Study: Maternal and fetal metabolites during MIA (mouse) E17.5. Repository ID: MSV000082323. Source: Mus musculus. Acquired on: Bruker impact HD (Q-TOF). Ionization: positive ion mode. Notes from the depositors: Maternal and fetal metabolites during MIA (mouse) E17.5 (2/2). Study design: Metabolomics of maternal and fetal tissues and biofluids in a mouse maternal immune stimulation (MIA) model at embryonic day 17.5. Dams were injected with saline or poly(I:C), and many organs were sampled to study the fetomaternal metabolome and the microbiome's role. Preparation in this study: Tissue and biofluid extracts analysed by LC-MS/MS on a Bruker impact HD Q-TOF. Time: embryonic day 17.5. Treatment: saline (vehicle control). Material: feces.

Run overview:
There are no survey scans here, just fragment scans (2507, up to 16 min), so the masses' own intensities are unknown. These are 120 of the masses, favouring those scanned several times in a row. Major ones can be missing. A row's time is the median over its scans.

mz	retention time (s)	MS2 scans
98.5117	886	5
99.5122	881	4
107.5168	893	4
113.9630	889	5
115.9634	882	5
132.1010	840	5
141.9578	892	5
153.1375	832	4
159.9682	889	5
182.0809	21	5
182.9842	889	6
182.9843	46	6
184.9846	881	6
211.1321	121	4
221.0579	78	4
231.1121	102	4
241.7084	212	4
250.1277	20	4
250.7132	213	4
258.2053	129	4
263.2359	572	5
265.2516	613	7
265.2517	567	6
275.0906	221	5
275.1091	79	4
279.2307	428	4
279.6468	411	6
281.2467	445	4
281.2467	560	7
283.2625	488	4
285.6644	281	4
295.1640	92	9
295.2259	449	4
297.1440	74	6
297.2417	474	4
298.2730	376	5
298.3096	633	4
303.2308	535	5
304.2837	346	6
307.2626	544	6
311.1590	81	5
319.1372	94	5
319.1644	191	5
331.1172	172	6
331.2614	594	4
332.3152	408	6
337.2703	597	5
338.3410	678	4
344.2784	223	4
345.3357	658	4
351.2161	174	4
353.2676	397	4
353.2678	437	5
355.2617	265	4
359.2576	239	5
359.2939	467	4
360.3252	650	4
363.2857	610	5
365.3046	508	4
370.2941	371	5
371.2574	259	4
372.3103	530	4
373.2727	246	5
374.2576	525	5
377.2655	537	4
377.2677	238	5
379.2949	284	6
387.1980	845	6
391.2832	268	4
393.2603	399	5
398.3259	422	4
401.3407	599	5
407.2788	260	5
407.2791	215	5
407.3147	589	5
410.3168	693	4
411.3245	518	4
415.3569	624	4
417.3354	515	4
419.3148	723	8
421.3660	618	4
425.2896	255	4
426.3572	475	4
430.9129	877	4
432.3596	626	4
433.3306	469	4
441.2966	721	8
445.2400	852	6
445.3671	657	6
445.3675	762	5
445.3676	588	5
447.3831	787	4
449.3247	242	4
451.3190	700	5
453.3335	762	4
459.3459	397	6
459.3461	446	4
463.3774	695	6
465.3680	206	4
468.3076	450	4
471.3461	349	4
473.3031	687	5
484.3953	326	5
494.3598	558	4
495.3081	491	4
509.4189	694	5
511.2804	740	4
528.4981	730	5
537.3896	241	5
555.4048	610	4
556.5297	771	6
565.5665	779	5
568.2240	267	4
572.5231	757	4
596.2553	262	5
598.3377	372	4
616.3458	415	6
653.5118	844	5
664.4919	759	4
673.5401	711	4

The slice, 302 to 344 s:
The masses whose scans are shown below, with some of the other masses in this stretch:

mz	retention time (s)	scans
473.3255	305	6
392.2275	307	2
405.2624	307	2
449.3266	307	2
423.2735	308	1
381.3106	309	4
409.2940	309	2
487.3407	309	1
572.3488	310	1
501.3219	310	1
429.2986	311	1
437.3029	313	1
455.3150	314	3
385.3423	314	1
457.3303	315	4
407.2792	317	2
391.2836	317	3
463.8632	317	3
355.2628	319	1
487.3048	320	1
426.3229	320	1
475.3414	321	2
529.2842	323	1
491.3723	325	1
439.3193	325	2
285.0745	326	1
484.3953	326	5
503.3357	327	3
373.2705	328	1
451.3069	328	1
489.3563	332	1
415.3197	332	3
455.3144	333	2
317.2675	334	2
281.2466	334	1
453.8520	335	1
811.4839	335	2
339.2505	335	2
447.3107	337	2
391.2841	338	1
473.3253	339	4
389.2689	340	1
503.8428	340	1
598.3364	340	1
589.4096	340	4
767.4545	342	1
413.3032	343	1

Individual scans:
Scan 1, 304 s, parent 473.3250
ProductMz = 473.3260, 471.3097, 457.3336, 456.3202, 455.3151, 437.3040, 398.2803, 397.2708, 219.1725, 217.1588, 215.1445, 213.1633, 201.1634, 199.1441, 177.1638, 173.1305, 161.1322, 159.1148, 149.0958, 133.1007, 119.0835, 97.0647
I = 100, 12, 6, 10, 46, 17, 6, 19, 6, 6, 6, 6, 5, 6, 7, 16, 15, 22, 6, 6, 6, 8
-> Ion formula C29H45O5+; adduct and structure open. (p = 1.00)

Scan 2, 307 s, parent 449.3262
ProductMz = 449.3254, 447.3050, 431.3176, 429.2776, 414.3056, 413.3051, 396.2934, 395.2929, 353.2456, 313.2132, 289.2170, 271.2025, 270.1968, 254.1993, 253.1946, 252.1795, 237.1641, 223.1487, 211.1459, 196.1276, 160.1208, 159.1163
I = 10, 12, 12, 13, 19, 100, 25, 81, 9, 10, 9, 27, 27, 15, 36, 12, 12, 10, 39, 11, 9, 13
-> Losses from the precursor: 2 H2O to 413.3051, 3 H2O to 395.2929. Ion formula C27H45O5+; adduct and structure open. A better scan would help confirm this. (p = 0.96)

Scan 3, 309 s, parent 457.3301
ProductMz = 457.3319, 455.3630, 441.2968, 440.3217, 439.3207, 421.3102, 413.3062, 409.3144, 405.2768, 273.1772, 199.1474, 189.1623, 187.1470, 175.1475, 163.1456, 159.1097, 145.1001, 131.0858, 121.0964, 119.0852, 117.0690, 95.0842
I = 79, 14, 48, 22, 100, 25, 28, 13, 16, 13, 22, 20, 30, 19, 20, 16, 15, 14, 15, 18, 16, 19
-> Ion formula C29H45O4+; adduct and structure open. (p = 0.97)

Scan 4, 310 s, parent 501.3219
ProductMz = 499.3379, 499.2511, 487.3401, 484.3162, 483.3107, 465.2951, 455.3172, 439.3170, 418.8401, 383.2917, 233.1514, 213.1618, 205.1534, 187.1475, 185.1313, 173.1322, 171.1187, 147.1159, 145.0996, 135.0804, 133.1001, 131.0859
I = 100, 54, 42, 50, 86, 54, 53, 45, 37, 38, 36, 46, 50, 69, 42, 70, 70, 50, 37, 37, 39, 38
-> Losses from the precursor: H2O to 483.3107, CH2O2 to 455.3172. Best ion formula, uncertain: C30H45O6+.

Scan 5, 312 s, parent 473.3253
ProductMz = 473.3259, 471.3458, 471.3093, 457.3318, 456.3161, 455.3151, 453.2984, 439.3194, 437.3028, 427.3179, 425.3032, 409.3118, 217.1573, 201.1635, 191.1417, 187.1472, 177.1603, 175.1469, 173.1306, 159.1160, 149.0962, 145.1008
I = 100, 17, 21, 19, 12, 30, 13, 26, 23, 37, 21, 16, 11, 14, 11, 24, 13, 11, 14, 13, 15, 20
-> Ion formula C29H45O5+; adduct and structure open. (p = 1.00)

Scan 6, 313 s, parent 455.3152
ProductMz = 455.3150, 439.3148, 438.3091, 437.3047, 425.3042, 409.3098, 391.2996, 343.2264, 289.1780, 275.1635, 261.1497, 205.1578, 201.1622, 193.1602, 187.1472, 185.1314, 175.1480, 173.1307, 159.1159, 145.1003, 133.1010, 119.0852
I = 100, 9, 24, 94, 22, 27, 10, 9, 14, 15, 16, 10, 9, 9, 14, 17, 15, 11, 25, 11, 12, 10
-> Ion formula C29H43O4+; adduct and structure open. (p = 1.00)

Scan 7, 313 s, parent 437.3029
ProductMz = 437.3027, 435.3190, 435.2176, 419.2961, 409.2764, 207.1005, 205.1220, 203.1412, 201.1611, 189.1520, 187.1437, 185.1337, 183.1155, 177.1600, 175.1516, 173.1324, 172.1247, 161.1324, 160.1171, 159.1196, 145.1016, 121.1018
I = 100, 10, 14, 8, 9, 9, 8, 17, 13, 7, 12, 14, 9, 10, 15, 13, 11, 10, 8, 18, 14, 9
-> Best ion formula, uncertain: C29H41O3+. A better scan would help confirm this.

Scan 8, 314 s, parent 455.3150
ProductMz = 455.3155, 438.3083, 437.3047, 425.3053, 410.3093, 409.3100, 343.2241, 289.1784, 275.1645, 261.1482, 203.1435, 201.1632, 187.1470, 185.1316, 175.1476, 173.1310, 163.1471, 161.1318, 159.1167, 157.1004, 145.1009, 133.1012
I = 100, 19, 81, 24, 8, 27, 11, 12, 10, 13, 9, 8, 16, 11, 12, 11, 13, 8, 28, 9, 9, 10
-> Ion formula C29H43O4+; adduct and structure open. (p = 1.00)

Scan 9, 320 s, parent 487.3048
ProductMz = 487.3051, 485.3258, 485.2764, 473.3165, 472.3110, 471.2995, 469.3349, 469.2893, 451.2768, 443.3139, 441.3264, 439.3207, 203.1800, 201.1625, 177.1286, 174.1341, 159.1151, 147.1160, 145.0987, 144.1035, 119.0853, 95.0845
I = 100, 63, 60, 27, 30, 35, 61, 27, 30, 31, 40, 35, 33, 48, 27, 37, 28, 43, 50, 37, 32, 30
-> Losses from the precursor: CO2 to 443.3139. Ion formula C29H43O6+; adduct and structure open. Some main peaks are unassigned, so the spectrum may be mixed.

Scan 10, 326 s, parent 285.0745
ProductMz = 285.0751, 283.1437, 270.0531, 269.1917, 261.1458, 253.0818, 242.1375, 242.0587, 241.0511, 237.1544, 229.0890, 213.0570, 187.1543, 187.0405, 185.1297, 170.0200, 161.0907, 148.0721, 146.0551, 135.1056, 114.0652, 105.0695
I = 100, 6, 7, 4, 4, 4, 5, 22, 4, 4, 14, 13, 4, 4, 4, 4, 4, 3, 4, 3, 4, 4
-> Best ion formula, uncertain: C16H13O5+.

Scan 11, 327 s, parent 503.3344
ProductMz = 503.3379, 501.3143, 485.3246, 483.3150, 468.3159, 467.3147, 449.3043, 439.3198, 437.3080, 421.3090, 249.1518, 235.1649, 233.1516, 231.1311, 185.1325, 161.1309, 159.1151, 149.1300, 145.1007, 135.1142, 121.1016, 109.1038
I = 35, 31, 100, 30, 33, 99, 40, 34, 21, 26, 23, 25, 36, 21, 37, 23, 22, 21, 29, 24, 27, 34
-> Ion formula C30H47O6+; adduct and structure open. (p = 0.90)

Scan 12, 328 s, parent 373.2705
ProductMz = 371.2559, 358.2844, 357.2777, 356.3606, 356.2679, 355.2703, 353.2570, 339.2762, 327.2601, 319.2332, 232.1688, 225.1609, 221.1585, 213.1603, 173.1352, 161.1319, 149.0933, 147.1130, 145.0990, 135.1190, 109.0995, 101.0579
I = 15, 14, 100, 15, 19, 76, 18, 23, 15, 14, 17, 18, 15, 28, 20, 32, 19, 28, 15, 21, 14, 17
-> Small ions: 161.1319 C12H17+.

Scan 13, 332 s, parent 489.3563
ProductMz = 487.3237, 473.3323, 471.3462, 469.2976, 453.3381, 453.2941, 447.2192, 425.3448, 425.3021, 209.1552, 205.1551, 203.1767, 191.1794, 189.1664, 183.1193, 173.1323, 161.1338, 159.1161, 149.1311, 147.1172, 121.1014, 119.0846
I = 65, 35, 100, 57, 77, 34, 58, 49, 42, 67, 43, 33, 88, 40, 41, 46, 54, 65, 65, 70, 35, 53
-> Losses from the precursor: H2O to 471.3462. Ion formula C30H49O5+; adduct and structure open.

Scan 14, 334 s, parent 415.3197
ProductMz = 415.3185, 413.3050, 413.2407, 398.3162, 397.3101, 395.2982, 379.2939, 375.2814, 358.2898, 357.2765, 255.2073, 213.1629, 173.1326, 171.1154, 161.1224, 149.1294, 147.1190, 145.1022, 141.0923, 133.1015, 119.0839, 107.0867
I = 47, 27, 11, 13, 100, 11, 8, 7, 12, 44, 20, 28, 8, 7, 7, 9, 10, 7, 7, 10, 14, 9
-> Ion formula C27H43O3+; adduct and structure open. (p = 1.00) Class: Steroids and steroid derivatives.

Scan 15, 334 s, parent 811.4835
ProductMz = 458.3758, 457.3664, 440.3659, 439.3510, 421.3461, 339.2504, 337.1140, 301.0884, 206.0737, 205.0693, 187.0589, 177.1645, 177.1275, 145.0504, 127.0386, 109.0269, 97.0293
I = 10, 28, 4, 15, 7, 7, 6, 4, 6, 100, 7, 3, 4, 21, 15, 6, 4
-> Likely formula C43H70O14 ([M+H]+, ion C43H71O14+). (p = 0.91) Class: Prenol lipids.

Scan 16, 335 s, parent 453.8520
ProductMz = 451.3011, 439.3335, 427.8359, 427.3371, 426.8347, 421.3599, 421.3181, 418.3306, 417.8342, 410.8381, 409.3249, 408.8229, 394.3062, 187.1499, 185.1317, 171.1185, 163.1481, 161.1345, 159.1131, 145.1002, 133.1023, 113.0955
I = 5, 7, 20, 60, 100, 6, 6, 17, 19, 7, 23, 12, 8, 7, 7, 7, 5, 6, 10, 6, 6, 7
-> Small ions: 163.1481 C12H19+, 145.1002 C11H13+, 113.0955 C7H13O+.

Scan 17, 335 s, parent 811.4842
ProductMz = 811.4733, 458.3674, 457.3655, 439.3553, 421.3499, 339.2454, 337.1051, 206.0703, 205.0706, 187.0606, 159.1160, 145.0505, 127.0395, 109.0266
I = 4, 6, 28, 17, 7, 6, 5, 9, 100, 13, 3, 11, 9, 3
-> Likely formula C43H70O14 ([M+H]+, ion C43H71O14+). (p = 0.90)

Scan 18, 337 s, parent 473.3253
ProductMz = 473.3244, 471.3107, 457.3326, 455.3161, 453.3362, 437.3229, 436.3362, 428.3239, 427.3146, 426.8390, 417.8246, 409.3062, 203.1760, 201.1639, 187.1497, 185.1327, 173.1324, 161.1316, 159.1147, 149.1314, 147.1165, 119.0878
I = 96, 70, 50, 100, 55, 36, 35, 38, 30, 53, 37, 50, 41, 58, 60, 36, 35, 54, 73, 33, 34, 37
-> Ion formula C29H45O5+; adduct and structure open.

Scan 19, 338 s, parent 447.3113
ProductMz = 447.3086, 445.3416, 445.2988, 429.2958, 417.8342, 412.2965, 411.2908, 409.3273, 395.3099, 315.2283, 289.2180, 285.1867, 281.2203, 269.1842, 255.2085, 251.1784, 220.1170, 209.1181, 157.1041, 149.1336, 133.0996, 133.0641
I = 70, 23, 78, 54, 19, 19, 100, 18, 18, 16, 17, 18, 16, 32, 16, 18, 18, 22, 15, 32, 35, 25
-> Losses from the precursor: 2 H2O to 411.2908. Ion formula C27H43O5+; adduct and structure open. A better scan would help confirm this.

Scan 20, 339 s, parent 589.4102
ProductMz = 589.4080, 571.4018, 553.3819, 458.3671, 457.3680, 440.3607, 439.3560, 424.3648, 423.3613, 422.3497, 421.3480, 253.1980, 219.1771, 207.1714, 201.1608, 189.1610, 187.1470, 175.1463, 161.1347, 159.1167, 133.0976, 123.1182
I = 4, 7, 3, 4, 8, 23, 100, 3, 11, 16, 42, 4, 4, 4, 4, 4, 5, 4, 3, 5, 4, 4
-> Best ion formula, uncertain: C35H57O7+. A better scan would help confirm this. (p = 0.75)

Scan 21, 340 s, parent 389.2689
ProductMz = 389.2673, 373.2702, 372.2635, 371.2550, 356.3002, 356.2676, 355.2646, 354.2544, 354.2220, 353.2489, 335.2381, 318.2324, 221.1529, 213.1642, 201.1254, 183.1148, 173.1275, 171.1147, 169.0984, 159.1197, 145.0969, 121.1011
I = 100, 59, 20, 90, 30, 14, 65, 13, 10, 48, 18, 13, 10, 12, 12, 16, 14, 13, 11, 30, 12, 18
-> Ion formula C24H37O4+; adduct and structure open. A better scan would help confirm this.

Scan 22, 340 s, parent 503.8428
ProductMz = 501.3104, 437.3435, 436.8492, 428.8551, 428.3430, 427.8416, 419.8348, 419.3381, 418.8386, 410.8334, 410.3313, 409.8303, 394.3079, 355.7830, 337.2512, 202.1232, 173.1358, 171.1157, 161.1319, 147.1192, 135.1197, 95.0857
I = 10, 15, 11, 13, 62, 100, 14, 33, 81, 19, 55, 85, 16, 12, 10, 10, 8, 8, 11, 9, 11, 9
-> Small ions: 171.1157 C13H15+, 161.1319 C12H17+, 95.0857 C7H11+.

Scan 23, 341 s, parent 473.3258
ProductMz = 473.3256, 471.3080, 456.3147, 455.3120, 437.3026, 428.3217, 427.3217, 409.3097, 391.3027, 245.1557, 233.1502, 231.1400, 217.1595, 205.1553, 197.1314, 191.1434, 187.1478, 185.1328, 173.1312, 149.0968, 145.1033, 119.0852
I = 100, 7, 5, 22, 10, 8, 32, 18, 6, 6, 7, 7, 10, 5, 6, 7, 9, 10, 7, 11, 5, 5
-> Losses from the precursor: 2 H2O to 437.3026, CH2O2 + H2O to 409.3097. Ion formula C29H45O5+; adduct and structure open. A better scan would help confirm this.

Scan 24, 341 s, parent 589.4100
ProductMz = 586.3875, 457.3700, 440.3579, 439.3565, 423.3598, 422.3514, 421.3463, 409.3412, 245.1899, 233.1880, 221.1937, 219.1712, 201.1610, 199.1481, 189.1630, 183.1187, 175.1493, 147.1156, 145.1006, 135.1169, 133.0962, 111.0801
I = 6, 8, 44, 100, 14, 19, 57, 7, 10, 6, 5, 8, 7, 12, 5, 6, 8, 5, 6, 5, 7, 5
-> Likely formula C35H56O7 ([M+H]+, ion C35H57O7+). (p = 0.73)

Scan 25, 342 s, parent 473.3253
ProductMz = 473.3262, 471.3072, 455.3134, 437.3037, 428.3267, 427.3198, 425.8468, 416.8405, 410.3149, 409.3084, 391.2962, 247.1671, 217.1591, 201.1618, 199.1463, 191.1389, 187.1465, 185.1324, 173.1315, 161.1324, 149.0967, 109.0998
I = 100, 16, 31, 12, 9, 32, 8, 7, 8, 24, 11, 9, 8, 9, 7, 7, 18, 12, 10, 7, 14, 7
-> Ion formula C29H45O5+; adduct and structure open. (p = 1.00)

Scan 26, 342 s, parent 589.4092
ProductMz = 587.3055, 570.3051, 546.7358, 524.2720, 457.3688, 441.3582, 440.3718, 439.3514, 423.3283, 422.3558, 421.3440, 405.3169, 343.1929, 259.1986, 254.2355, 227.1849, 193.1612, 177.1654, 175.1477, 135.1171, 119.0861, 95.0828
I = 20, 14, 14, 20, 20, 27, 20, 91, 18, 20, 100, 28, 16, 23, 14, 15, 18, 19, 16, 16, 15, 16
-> Ion formula C35H57O7+; adduct and structure open. A better scan would help confirm this. Some main peaks are unassigned, so the spectrum may be mixed.

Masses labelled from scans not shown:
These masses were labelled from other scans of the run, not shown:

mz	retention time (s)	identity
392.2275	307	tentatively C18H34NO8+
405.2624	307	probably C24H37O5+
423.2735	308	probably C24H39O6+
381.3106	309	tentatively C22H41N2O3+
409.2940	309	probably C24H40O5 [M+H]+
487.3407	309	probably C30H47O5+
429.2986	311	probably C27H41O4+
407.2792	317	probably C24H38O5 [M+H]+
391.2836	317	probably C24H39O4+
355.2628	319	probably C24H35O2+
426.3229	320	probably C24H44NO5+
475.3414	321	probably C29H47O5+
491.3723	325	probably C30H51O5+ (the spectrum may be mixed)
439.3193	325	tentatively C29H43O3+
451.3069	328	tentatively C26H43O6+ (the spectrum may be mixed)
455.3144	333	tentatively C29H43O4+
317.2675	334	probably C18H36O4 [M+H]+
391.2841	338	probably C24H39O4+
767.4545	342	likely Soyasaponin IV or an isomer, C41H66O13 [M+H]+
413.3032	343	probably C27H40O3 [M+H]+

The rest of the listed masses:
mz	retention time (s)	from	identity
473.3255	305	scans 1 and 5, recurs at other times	C29H45O5+ (perhaps background, or a peak's tail)
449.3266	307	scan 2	probably C27H45O5+
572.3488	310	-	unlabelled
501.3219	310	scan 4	tentatively C30H45O6+
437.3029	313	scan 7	tentatively C29H41O3+
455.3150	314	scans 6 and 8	C29H43O4+
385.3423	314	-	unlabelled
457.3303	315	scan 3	C29H45O4+
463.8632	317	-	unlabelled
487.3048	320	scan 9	probably C29H43O6+ (the spectrum may be mixed)
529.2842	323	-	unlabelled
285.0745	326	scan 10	tentatively C16H13O5+
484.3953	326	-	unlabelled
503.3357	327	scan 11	C30H47O6+
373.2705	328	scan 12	unlabelled
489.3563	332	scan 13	probably C30H49O5+
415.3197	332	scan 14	C27H43O3+
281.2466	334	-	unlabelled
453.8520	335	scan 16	unlabelled
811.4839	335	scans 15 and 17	probably C43H70O14 [M+H]+
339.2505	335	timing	probably [M+Na]+ of the molecule that gives 317.2675 (C18H36O4)
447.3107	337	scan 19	probably C27H43O5+
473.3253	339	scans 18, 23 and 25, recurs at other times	probably C29H45O5+ (perhaps background, or a peak's tail)
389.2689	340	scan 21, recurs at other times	probably C24H37O4+ (perhaps background, or a peak's tail)
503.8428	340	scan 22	unlabelled
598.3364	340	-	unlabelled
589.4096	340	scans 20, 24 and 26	probably C35H56O7 [M+H]+

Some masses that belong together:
- At 334 s, 2 masses probably come from one molecule, C18H36O4: 317.2675 [M+H]+ and 339.2505 [M+Na]+.